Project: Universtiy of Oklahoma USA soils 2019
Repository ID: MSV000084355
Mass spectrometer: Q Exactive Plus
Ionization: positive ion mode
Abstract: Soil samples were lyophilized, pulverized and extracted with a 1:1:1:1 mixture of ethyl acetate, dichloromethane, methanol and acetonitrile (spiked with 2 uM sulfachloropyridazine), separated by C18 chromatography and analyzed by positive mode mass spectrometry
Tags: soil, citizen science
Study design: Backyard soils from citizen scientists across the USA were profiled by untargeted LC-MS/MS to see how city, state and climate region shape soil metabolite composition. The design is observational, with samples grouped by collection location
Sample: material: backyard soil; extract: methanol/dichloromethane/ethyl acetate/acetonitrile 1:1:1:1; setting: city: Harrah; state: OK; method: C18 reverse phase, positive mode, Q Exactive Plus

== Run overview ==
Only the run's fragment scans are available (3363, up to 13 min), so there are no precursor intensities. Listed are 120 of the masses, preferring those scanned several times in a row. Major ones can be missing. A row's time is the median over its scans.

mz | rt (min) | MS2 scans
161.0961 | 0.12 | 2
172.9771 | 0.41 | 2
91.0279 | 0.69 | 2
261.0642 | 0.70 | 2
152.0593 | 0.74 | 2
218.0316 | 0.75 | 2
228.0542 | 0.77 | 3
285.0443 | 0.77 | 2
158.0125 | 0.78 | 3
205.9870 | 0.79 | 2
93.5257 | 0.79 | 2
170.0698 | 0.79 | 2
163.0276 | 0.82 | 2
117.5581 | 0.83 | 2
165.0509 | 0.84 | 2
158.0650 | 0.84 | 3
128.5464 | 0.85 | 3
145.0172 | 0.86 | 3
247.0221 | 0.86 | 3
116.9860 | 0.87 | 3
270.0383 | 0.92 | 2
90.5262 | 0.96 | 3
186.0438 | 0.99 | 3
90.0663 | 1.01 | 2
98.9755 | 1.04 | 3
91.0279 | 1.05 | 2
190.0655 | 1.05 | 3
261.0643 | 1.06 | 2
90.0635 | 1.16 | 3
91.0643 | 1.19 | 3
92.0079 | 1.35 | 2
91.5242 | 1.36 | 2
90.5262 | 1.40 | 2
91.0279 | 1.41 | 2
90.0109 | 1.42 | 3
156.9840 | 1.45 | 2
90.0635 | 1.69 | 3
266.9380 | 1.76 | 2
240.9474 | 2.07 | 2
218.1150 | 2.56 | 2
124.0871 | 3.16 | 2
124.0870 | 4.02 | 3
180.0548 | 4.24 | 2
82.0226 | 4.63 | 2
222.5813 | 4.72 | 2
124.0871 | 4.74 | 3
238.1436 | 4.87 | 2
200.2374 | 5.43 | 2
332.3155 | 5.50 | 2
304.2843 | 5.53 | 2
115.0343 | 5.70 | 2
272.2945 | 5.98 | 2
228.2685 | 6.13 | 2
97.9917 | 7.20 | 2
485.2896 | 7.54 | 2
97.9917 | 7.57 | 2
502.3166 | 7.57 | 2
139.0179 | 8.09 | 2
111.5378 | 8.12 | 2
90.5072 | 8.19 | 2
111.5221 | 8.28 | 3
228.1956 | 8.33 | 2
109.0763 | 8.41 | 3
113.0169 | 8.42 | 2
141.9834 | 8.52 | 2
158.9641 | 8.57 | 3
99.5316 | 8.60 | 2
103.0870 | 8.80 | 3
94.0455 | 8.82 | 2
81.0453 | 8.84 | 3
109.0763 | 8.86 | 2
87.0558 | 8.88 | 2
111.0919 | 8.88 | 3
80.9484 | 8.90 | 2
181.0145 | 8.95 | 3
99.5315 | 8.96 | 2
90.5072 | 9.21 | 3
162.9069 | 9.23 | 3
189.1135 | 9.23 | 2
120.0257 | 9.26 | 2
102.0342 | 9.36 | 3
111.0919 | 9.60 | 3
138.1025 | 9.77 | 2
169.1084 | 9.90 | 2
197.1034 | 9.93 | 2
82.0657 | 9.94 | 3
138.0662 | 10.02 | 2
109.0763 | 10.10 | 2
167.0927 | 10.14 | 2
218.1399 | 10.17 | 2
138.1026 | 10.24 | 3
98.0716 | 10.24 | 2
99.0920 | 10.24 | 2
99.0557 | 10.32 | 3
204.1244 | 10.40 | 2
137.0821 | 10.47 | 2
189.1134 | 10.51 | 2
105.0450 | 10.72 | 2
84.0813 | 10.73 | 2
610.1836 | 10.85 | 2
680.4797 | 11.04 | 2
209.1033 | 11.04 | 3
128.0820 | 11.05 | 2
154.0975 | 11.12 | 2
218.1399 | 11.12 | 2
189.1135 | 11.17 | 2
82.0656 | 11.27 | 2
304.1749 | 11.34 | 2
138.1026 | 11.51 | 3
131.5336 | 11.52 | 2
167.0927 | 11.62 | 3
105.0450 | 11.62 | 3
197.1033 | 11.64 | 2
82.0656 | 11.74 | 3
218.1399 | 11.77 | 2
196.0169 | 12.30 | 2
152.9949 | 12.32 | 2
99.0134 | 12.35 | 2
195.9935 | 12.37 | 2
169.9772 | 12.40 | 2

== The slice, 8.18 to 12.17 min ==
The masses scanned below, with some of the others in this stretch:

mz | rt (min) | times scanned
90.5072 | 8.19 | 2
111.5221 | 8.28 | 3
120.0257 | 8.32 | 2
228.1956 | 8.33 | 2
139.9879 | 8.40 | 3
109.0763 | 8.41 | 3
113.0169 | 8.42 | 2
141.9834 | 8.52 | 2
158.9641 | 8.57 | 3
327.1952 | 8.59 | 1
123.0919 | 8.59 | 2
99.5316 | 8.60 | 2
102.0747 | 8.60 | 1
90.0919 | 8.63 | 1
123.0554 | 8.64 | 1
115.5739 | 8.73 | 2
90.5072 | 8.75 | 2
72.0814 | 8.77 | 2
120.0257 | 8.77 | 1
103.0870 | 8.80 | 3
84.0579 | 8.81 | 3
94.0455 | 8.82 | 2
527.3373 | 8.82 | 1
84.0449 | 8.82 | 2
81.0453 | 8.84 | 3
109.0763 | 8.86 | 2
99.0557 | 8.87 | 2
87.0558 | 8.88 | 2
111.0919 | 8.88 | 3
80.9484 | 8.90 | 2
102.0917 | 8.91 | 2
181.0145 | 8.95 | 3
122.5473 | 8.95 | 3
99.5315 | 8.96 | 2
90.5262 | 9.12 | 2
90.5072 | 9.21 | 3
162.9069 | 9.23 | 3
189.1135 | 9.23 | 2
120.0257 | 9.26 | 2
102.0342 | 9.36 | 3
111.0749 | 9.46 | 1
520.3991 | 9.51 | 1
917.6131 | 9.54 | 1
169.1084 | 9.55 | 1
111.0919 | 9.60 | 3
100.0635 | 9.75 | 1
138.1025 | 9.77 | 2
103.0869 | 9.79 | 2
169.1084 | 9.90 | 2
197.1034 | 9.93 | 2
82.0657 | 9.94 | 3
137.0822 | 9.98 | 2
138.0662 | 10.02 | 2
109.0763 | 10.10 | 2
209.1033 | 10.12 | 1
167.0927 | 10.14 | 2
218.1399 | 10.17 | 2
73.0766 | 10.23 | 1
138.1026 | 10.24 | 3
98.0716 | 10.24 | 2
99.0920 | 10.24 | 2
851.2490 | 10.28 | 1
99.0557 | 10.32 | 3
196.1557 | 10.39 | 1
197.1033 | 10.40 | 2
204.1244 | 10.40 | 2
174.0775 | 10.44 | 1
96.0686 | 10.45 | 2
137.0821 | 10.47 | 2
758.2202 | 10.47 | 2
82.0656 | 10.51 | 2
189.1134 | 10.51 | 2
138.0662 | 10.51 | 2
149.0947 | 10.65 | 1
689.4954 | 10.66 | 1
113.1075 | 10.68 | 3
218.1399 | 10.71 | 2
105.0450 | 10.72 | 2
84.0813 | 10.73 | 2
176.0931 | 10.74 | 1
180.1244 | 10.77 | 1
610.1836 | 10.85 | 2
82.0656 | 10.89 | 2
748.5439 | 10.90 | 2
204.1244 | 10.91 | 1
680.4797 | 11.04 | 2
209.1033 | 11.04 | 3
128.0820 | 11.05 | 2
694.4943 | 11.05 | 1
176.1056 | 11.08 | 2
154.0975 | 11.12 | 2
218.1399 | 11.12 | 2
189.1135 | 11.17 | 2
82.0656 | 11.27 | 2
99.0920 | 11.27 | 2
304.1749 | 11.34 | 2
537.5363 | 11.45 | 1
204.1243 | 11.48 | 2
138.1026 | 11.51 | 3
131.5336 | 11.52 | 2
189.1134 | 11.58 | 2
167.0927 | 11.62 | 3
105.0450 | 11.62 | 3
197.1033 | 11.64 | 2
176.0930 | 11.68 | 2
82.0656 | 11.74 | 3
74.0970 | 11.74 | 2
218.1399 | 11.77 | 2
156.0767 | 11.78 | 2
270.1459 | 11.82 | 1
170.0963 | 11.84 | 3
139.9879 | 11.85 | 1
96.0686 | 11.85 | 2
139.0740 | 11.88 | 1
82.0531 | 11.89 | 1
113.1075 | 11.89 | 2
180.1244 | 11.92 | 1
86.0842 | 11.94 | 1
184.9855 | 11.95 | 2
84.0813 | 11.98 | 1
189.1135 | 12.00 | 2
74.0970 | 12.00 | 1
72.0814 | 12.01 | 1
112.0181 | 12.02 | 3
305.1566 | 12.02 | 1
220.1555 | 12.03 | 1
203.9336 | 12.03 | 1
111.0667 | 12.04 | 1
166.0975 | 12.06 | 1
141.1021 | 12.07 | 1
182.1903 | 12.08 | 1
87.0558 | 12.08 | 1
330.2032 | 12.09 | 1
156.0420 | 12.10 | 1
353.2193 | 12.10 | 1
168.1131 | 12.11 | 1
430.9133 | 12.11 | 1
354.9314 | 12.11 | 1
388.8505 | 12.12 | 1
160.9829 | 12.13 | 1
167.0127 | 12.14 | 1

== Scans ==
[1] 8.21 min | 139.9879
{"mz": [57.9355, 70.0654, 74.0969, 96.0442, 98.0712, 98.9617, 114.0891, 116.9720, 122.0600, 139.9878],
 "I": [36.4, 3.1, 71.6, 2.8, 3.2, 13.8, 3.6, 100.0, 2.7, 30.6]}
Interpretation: Likely inorganic or metal-containing ion. This scan alone may not settle the call. Confidence 0.78.

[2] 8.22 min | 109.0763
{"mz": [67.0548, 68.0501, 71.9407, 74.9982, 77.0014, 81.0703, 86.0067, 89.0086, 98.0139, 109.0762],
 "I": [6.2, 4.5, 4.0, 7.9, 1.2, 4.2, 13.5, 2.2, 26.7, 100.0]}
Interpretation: C6H9N2+; most likely C6H8N2 as [M+H]+. No structure assigned.

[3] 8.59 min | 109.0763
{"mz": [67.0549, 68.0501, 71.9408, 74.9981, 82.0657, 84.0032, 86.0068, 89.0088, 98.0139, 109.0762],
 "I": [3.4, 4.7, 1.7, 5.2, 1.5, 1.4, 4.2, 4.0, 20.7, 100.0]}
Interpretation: C6H9N2+; most likely C6H8N2 as [M+H]+. No structure assigned.

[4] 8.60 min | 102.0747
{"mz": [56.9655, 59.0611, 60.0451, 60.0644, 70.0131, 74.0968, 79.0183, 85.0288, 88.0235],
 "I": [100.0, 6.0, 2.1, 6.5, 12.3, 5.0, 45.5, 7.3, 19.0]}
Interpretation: No formula scored well. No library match.

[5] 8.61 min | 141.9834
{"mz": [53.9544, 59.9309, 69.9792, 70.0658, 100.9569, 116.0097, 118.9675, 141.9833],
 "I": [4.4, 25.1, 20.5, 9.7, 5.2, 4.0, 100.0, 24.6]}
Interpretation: Likely inorganic or metal-containing ion. This scan alone may not settle the call. Confidence 0.75.

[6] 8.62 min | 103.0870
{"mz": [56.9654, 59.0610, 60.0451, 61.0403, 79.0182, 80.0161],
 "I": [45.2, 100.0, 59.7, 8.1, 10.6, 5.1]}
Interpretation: C4H11N2O+; most likely C4H10N2O as [M+H]+. No structure assigned. Confidence 0.84.
Possible structures for C4H10N2O [M+H]+ (probability):
  0.07 2,5-dimethyl-1,3,4-oxadiazolidine, CC1NNC(C)O1
  0.04 N',N'-dimethylacetohydrazide, CC(=O)NN(C)C
  0.89 not listed
Peaks:
  60.0451 C2H6NO+
  59.0610 C2H7N2+

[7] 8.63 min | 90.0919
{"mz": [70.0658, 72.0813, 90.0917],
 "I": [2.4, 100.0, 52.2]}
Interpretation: [M+H]+ of C4H11NO, probably Dimethylethanolamine, CN(C)CCO. Confidence 0.77.
Possible structures for C4H11NO [M+H]+ (probability):
  0.77 Dimethylethanolamine, CN(C)CCO
  0.23 not listed
Peaks:
  90.0917 precursor
  72.0813 C4H10N+

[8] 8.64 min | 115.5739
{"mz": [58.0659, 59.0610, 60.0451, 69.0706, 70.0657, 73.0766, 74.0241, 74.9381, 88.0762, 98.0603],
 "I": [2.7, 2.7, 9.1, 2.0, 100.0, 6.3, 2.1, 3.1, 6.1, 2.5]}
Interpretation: No formula scored well. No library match.

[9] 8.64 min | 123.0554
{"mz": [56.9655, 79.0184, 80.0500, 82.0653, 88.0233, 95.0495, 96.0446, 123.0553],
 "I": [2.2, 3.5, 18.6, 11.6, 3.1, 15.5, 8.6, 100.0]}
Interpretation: C6H7N2O+; most likely C6H6N2O as [M+H]+. No structure assigned.

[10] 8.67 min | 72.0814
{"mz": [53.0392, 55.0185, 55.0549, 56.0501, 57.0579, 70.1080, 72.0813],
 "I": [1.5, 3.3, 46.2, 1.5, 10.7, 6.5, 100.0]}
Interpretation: Ion formula probably C4H10N+. Confidence 0.87.
Peaks:
  72.0813 precursor
  55.0549 C4H7+

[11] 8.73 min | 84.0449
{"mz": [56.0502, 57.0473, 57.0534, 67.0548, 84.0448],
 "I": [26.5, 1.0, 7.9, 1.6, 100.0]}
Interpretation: The ion is C4H6NO+. This scan alone may not settle the call. Confidence 0.98.
Peaks:
  84.0448 precursor
  56.0502 C3H6N+

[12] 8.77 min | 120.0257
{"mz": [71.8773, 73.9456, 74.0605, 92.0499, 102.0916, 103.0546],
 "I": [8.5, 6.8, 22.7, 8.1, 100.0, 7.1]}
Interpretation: No formula scored well. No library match.

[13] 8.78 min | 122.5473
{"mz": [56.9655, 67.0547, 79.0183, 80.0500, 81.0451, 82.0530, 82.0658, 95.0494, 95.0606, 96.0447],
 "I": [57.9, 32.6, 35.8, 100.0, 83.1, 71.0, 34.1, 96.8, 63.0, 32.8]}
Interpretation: No formula scored well. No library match.

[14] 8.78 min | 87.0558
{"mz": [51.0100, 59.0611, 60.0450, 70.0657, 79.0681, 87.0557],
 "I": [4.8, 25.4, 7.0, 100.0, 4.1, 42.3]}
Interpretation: Ion formula probably C3H7N2O+. This scan alone may not settle the call.

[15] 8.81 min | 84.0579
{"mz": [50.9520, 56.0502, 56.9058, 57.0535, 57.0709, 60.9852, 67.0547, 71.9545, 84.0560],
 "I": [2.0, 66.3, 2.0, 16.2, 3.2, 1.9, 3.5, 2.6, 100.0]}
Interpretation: C3H6N3+; most likely C3H5N3 as [M+H]+. No structure assigned.

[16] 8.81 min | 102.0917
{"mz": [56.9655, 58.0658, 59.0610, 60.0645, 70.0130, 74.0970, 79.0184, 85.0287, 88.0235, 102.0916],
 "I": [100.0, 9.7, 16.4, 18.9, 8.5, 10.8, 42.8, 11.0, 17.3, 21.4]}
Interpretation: The ion is C5H12NO+. This scan alone may not settle the call. Much of the strong signal is not assigned to this ion.

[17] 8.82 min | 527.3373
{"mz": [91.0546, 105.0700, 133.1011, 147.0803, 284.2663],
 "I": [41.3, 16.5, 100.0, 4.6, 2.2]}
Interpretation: Ion formula probably C32H47O6+. Confidence 0.78.
Peaks:
  147.0803 C10H11O+
  133.1011 C10H13+
  105.0700 C8H9+
  91.0546 C7H7+

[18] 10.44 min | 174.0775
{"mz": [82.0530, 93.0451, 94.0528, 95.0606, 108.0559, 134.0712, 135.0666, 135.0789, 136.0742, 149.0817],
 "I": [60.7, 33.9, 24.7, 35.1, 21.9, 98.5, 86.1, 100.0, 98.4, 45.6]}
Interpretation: Fragments with one fitting formula: 95.0606 C5H7N2+. No formula scored well. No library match.

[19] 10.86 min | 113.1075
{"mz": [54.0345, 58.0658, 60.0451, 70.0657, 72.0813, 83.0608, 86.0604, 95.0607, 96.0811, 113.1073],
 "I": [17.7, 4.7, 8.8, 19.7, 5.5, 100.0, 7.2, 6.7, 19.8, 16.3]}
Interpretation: C6H13N2+; most likely C6H12N2 as [M+H]+. No structure assigned. Confidence 0.89.
Peaks:
  113.1073 precursor
  96.0811 C6H10N+
  83.0608 C4H7N2+
  72.0813 C4H10N+
  70.0657 C4H8N+
  58.0658 C3H8N+
  54.0345 C3H4N+

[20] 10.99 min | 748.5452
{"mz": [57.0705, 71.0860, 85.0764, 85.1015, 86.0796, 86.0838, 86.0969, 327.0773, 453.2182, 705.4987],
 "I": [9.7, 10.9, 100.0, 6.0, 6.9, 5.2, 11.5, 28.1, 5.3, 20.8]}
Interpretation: Fragments with one fitting formula: 86.0969 C5H12N+, 85.1015 C6H13+, 85.0764 C4H9N2+, 71.0860 C5H11+, 57.0705 C4H9+. No formula scored well. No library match.

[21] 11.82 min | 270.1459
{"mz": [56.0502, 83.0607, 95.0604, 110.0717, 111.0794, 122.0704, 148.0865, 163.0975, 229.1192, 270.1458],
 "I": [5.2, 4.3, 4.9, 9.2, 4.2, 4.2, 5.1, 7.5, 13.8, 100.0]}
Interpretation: Ion formula probably C13H16N7+. This scan alone may not settle the call. Confidence 0.74.
Peaks:
  270.1458 precursor
  229.1192 C11H13N6+
  163.0975 C8H11N4+
  148.0865 C8H10N3+
  122.0704 C6H8N3+
  110.0717 C5H8N3+
  95.0604 C5H7N2+
  83.0607 C4H7N2+
  56.0502 C3H6N+

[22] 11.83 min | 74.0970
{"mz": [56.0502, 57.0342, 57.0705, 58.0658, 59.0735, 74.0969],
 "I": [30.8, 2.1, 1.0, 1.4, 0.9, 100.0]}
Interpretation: Ion formula probably C4H12N+.

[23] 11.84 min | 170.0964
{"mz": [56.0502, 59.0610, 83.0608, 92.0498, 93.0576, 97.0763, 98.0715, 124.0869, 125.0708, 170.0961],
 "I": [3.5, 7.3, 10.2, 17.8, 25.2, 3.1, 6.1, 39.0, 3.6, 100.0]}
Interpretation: The ion is C12H12N+.

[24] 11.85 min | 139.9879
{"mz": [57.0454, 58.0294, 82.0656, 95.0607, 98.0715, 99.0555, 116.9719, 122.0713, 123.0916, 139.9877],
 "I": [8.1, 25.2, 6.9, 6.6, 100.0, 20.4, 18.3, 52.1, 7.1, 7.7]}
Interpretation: No formula scored well. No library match.

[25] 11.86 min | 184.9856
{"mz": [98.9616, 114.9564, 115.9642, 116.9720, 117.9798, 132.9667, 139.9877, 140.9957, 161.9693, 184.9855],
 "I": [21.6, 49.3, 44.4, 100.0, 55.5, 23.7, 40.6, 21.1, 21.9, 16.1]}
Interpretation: Likely inorganic or metal-containing ion. Confidence 0.80.

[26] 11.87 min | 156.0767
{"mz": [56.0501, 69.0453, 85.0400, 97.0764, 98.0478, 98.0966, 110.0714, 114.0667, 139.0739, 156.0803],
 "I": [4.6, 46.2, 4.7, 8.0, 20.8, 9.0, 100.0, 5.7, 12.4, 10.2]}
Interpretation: C6H10N3O2+; most likely C6H9N3O2 as [M+H]+. No structure assigned. Confidence 0.87.
Possible structures for C6H9N3O2 [M+H]+ (probability):
  0.13 histidine, NC(Cc1c[nH]cn1)C(=O)O
  0.07 3-(1-Pyrazolyl)-alanine, NC(Cn1cccn1)C(=O)O
  0.07 2-(pyrazol-1-ylamino)propanoic acid, CC(Nn1cccn1)C(=O)O
  0.73 not listed
Peaks:
  139.0739 C6H9N3O+•
  114.0667 C4H8N3O+
  110.0714 C5H8N3+
  97.0764 C5H9N2+
  85.0400 C3H5N2O+
  69.0453 C3H5N2+
  56.0501 C3H6N+

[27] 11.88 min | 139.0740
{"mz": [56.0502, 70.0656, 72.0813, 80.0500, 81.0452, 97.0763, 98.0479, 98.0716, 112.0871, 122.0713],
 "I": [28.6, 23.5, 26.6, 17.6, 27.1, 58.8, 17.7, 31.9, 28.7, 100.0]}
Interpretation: Fragments with one fitting formula: 97.0763 C5H9N2+, 81.0452 C4H5N2+, 80.0500 C5H6N+, 72.0813 C4H10N+, 70.0656 C4H8N+. No formula scored well. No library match.

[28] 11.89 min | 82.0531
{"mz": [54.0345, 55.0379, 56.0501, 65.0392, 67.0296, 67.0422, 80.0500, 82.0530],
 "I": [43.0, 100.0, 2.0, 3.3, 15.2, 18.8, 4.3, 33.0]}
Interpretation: Fragments with one fitting formula: 67.0296 C3H3N2+, 54.0345 C3H4N+. No formula scored well. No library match.

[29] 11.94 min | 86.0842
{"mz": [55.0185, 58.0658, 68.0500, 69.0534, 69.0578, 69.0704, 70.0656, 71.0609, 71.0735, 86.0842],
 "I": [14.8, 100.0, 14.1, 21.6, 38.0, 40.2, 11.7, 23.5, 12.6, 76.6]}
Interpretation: Mass differences fit NH3 to 69.0578. Fragments with one fitting formula: 71.0609 C3H7N2+, 70.0656 C4H8N+, 58.0658 C3H8N+. No formula scored well. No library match.

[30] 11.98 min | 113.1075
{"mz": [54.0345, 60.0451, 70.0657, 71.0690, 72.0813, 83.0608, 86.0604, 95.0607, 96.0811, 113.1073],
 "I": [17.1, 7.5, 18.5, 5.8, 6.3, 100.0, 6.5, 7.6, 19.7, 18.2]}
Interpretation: C6H13N2+; most likely C6H12N2 as [M+H]+. No structure assigned. Confidence 0.89.
Peaks:
  113.1073 precursor
  96.0811 C6H10N+
  83.0608 C4H7N2+
  72.0813 C4H10N+
  70.0657 C4H8N+
  54.0345 C3H4N+

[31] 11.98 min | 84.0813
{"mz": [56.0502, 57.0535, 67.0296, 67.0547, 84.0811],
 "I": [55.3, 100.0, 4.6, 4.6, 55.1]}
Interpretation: The ion is C5H10N+. May be an in-source fragment.

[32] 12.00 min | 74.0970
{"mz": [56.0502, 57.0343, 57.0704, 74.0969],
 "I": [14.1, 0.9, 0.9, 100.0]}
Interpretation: Ion formula probably C4H12N+. May be an in-source fragment.

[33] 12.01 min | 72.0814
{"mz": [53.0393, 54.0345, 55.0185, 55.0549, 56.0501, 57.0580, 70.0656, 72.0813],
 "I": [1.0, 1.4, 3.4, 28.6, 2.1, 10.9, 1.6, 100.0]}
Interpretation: C4H10N+; most likely C4H9N as [M+H]+. No structure assigned. Confidence 0.90.
Possible structures (probability):
  0.42 Pyrrolidine, C1CCNC1 as [M+H]+
  0.05 1-amino-2-methylpropan-2-ol, CC(C)(O)CN as [M+H-H2O]+
  0.53 not listed
Peaks:
  72.0813 precursor
  56.0501 C3H6N+
  55.0549 C4H7+

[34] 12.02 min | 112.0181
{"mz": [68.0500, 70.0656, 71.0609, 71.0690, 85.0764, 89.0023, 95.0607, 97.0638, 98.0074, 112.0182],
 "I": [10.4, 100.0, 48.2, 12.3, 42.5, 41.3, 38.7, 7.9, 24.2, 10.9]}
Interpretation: No formula scored well. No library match.

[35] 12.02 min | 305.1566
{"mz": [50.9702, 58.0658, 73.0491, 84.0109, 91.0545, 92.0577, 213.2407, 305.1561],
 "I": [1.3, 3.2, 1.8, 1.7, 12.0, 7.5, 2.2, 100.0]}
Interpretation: Fragments with one fitting formula: 91.0545 C7H7+, 58.0658 C3H8N+. No formula scored well. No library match.

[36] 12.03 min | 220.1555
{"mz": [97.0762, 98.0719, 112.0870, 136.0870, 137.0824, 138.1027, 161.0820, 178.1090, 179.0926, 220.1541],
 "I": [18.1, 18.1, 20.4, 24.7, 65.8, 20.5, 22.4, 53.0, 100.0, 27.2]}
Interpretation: Ion formula probably C11H18N5+. Confidence 0.52.
Peaks:
  220.1541 precursor
  178.1090 C8H12N5+
  161.0820 C8H9N4+
  138.1027 C7H12N3+
  137.0824 C6H9N4+
  136.0870 C7H10N3+
  112.0870 C5H10N3+
  98.0719 C4H8N3+
  97.0762 C5H9N2+

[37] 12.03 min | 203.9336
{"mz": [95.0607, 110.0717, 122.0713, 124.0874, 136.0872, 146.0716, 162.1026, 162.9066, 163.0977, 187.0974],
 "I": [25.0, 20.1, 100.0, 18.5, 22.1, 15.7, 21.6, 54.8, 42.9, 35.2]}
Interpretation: Likely inorganic or metal-containing ion. This scan alone may not settle the call. Confidence 0.78.

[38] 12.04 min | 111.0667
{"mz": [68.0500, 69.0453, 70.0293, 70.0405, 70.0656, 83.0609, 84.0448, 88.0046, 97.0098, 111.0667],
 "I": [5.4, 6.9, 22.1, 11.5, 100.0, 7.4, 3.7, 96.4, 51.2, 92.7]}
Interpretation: Ion formula probably C4H7N4+. May be an in-source fragment.

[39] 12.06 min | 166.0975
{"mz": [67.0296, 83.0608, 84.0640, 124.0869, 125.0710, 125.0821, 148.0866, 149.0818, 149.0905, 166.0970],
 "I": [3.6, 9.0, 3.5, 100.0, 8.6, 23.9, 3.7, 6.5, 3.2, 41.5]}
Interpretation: C8H12N3O+; most likely C8H11N3O as [M+H]+. No structure assigned. Confidence 0.89.
Possible structures for C8H11N3O [M+H]+ (probability):
  0.09 N-(2,5-dimethylpyrimidin-4-yl)acetamide, CC(=O)Nc1nc(C)ncc1C (in silico)
  0.04 CC(=O)Nc1cnc(C)nc1C (in silico)
  0.04 CC(=O)Nc1nc(C)cnc1C (in silico)
  0.83 not listed
Peaks:
  166.0970 precursor
  125.0710 C6H9N2O+
  124.0869 C6H10N3+
  83.0608 C4H7N2+

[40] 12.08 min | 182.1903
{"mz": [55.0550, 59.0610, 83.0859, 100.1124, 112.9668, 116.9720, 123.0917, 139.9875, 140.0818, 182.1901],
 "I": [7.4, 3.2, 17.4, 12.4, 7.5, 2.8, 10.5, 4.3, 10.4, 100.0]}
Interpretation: The ion is C12H24N+.

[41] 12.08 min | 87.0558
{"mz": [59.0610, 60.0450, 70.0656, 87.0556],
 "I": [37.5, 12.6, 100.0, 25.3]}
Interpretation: The ion is C3H7N2O+. This scan alone may not settle the call.

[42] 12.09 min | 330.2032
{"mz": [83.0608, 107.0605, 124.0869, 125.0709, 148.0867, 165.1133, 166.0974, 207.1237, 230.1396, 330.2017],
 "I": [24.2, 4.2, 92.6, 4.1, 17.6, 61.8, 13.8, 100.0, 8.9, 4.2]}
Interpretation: Ion formula probably C16H24N7O+. Another ion of the same compound would help confirm this. Confidence 0.51.
Peaks:
  330.2017 precursor
  230.1396 C12H16N5+
  207.1237 C10H15N4O+
  166.0974 C8H12N3O+
  165.1133 C8H13N4+
  148.0867 C8H10N3+
  125.0709 C6H9N2O+
  124.0869 C6H10N3+
  107.0605 C6H7N2+
  83.0608 C4H7N2+

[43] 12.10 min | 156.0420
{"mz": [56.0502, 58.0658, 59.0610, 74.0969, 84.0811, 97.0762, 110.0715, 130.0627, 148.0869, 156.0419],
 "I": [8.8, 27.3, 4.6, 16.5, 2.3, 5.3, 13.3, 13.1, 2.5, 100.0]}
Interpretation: Ion formula probably C5H11KNO2+.

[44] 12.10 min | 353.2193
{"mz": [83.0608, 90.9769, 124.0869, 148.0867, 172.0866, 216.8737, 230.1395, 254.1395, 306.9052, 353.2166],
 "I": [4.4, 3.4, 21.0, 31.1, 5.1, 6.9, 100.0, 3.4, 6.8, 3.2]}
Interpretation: Ion formula probably C18H25N8+. Another ion of the same compound would help confirm this. Confidence 0.60.
Peaks:
  353.2166 precursor
  230.1395 C12H16N5+
  172.0866 C10H10N3+
  148.0867 C8H10N3+
  124.0869 C6H10N3+
  83.0608 C4H7N2+

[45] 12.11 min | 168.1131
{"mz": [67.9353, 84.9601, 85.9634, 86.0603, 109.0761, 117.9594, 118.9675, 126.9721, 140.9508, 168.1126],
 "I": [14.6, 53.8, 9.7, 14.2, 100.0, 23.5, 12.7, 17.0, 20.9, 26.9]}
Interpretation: Ion formula probably C8H14N3O+. Much of the strong signal is not assigned to this ion.

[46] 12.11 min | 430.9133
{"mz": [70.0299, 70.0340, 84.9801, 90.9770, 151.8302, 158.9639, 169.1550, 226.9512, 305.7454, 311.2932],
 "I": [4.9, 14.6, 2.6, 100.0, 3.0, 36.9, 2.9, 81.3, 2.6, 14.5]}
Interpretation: Likely salt cluster ion. Confidence 0.80.

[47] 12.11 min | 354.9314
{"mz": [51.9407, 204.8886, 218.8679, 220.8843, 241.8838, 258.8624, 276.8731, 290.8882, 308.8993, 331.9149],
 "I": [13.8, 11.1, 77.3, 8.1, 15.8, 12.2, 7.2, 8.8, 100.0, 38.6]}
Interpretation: Likely inorganic or metal-containing ion. Confidence 0.80.

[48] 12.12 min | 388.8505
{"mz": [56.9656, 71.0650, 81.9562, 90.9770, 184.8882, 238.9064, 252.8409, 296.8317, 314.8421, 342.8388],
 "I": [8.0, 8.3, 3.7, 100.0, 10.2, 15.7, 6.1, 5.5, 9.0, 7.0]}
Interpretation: Likely inorganic or metal-containing ion. Confidence 0.80.

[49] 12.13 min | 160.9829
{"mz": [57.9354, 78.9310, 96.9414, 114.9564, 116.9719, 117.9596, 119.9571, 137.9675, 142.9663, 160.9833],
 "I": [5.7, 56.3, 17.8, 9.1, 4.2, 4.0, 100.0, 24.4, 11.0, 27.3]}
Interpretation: Likely inorganic or metal-containing ion. Confidence 0.80.

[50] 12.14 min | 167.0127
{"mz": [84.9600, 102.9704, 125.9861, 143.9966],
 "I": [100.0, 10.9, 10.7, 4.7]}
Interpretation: Probably not a sample metabolite as such: calcium adduct ion, CaC5H7N2O2+. Confidence 0.89.

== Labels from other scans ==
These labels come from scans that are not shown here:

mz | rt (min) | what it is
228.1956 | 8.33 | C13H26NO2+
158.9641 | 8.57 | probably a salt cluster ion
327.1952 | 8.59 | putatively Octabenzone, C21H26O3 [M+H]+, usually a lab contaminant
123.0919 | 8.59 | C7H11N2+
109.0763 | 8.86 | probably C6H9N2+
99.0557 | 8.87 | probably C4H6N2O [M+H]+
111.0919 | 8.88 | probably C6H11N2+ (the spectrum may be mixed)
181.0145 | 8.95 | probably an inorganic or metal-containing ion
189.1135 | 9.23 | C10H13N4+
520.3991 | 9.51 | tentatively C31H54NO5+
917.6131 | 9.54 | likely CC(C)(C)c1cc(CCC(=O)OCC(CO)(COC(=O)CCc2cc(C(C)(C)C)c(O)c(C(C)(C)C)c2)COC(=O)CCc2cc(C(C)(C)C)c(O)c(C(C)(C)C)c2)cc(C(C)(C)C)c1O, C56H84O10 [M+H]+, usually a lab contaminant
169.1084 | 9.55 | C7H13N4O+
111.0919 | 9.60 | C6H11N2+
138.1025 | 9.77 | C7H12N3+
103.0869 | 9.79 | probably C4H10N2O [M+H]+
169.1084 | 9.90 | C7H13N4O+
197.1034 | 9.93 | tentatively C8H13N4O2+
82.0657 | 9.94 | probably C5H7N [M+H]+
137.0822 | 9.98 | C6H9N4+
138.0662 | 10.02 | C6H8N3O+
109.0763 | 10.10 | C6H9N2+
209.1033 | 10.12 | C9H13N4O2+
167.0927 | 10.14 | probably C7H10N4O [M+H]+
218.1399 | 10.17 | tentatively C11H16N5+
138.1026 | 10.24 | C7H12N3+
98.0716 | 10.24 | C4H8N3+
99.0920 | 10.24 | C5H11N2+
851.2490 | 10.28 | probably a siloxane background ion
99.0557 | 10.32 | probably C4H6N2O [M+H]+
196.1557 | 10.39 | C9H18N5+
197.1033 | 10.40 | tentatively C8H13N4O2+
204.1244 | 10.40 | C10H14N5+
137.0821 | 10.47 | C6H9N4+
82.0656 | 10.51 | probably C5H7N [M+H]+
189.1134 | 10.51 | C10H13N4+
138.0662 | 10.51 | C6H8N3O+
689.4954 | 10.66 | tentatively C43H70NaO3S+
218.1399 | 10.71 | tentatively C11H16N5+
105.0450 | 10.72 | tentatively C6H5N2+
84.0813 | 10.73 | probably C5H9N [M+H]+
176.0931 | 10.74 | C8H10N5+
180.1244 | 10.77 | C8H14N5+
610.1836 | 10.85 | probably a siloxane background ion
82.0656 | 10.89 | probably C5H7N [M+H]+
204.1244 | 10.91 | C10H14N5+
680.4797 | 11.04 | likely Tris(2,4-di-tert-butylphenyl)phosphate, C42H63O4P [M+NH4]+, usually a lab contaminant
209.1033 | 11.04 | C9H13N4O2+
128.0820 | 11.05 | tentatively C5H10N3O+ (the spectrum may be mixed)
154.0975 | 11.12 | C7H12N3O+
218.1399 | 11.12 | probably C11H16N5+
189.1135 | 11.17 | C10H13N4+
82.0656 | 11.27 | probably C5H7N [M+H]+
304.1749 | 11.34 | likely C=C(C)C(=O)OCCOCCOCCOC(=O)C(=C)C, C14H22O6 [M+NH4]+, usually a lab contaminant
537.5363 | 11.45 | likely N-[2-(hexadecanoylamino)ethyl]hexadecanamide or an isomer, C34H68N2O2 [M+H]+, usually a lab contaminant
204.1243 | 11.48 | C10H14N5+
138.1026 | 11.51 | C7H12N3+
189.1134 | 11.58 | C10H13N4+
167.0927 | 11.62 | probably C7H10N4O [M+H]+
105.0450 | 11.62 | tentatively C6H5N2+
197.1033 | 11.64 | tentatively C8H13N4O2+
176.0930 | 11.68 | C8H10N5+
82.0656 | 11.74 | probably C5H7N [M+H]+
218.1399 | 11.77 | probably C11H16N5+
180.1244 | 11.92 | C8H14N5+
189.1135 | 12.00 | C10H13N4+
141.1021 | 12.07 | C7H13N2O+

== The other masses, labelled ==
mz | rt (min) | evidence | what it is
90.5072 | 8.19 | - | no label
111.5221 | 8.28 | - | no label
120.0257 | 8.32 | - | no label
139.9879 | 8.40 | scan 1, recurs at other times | probably an inorganic or metal-containing ion (perhaps background, or a peak's tail)
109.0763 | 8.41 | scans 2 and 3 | probably C6H8N2 [M+H]+
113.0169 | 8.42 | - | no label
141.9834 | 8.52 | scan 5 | probably an inorganic or metal-containing ion
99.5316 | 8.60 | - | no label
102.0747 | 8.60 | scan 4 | no label
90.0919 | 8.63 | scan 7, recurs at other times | likely Dimethylethanolamine, C4H11NO [M+H]+ (perhaps background, or a peak's tail)
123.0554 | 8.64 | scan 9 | probably C6H6N2O [M+H]+
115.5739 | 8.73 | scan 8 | no label
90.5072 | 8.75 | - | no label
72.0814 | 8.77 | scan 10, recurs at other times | tentatively C4H10N+ (perhaps background, or a peak's tail)
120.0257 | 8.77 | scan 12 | no label
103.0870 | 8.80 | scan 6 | probably C4H10N2O [M+H]+
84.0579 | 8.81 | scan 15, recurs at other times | probably C3H5N3 [M+H]+ (perhaps background, or a peak's tail)
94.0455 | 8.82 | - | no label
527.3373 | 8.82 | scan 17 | tentatively C32H47O6+
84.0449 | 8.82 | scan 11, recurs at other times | probably C4H6NO+ (perhaps background, or a peak's tail)
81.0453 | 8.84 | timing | probably [M+H-H2O]+ of the molecule that gives 99.0557 (C4H6N2O)
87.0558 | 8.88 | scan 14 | tentatively C3H7N2O+
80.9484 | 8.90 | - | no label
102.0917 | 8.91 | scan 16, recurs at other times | probably C5H12NO+ (the spectrum may be mixed) (perhaps background, or a peak's tail)
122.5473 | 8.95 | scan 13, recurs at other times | no label (perhaps background, or a peak's tail)
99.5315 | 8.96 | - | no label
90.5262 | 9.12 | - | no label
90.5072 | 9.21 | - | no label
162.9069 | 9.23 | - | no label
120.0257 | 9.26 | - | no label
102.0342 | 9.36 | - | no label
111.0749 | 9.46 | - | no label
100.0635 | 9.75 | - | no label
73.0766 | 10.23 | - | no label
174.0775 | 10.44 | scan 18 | no label
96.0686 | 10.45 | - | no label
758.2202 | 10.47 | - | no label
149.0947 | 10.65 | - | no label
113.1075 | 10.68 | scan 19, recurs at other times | probably C6H12N2 [M+H]+ (perhaps background, or a peak's tail)
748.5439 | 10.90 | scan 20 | no label
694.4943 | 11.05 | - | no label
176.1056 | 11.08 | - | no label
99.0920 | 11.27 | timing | probably [M+NH4]+ of the molecule that gives 82.0656 (C5H7N)
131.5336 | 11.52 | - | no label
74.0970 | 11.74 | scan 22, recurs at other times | tentatively C4H12N+ (perhaps background, or a peak's tail)
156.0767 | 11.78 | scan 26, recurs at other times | probably C6H9N3O2 [M+H]+ (perhaps background, or a peak's tail)
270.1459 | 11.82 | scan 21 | tentatively C13H16N7+
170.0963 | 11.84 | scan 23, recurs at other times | probably C12H12N+ (perhaps background, or a peak's tail)
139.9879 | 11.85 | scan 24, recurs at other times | no label (perhaps background, or a peak's tail)
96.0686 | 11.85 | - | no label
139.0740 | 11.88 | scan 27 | no label
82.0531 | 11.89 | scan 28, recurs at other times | no label (perhaps background, or a peak's tail)
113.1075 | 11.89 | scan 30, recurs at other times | probably C6H12N2 [M+H]+ (perhaps background, or a peak's tail)
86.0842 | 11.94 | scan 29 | no label
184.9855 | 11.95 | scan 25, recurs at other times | probably an inorganic or metal-containing ion (perhaps background, or a peak's tail)
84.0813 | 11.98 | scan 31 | probably C5H10N+
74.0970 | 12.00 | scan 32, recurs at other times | tentatively C4H12N+ (perhaps background, or a peak's tail)
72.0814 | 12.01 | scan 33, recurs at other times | probably C4H9N [M+H]+ (perhaps background, or a peak's tail)
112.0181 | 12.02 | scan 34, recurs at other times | no label (perhaps background, or a peak's tail)
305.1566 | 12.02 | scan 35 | no label
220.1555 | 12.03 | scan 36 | tentatively C11H18N5+
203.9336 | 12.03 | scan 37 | probably an inorganic or metal-containing ion
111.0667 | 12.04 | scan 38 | tentatively C4H7N4+
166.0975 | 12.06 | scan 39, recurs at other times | probably C8H11N3O [M+H]+ (perhaps background, or a peak's tail)
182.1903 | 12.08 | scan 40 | probably C12H24N+
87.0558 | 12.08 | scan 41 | probably C3H7N2O+
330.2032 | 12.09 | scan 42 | tentatively C16H24N7O+
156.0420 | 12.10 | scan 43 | tentatively C5H11KNO2+
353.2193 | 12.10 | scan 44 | tentatively C18H25N8+
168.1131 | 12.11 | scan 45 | tentatively C8H14N3O+ (the spectrum may be mixed)
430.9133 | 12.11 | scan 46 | probably a salt cluster ion
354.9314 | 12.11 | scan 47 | probably an inorganic or metal-containing ion
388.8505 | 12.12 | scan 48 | probably an inorganic or metal-containing ion
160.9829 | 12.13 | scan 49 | probably an inorganic or metal-containing ion
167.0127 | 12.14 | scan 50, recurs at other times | probably a calcium adduct ion (perhaps background, or a peak's tail)

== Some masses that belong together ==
- At 8.87 min, 2 masses probably come from one molecule, C4H6N2O: 99.0557 [M+H]+ and 81.0453 [M+H-H2O]+.
- At 11.27 min, 2 masses probably come from one molecule, C5H7N: 82.0656 [M+H]+ and 99.0920 [M+NH4]+.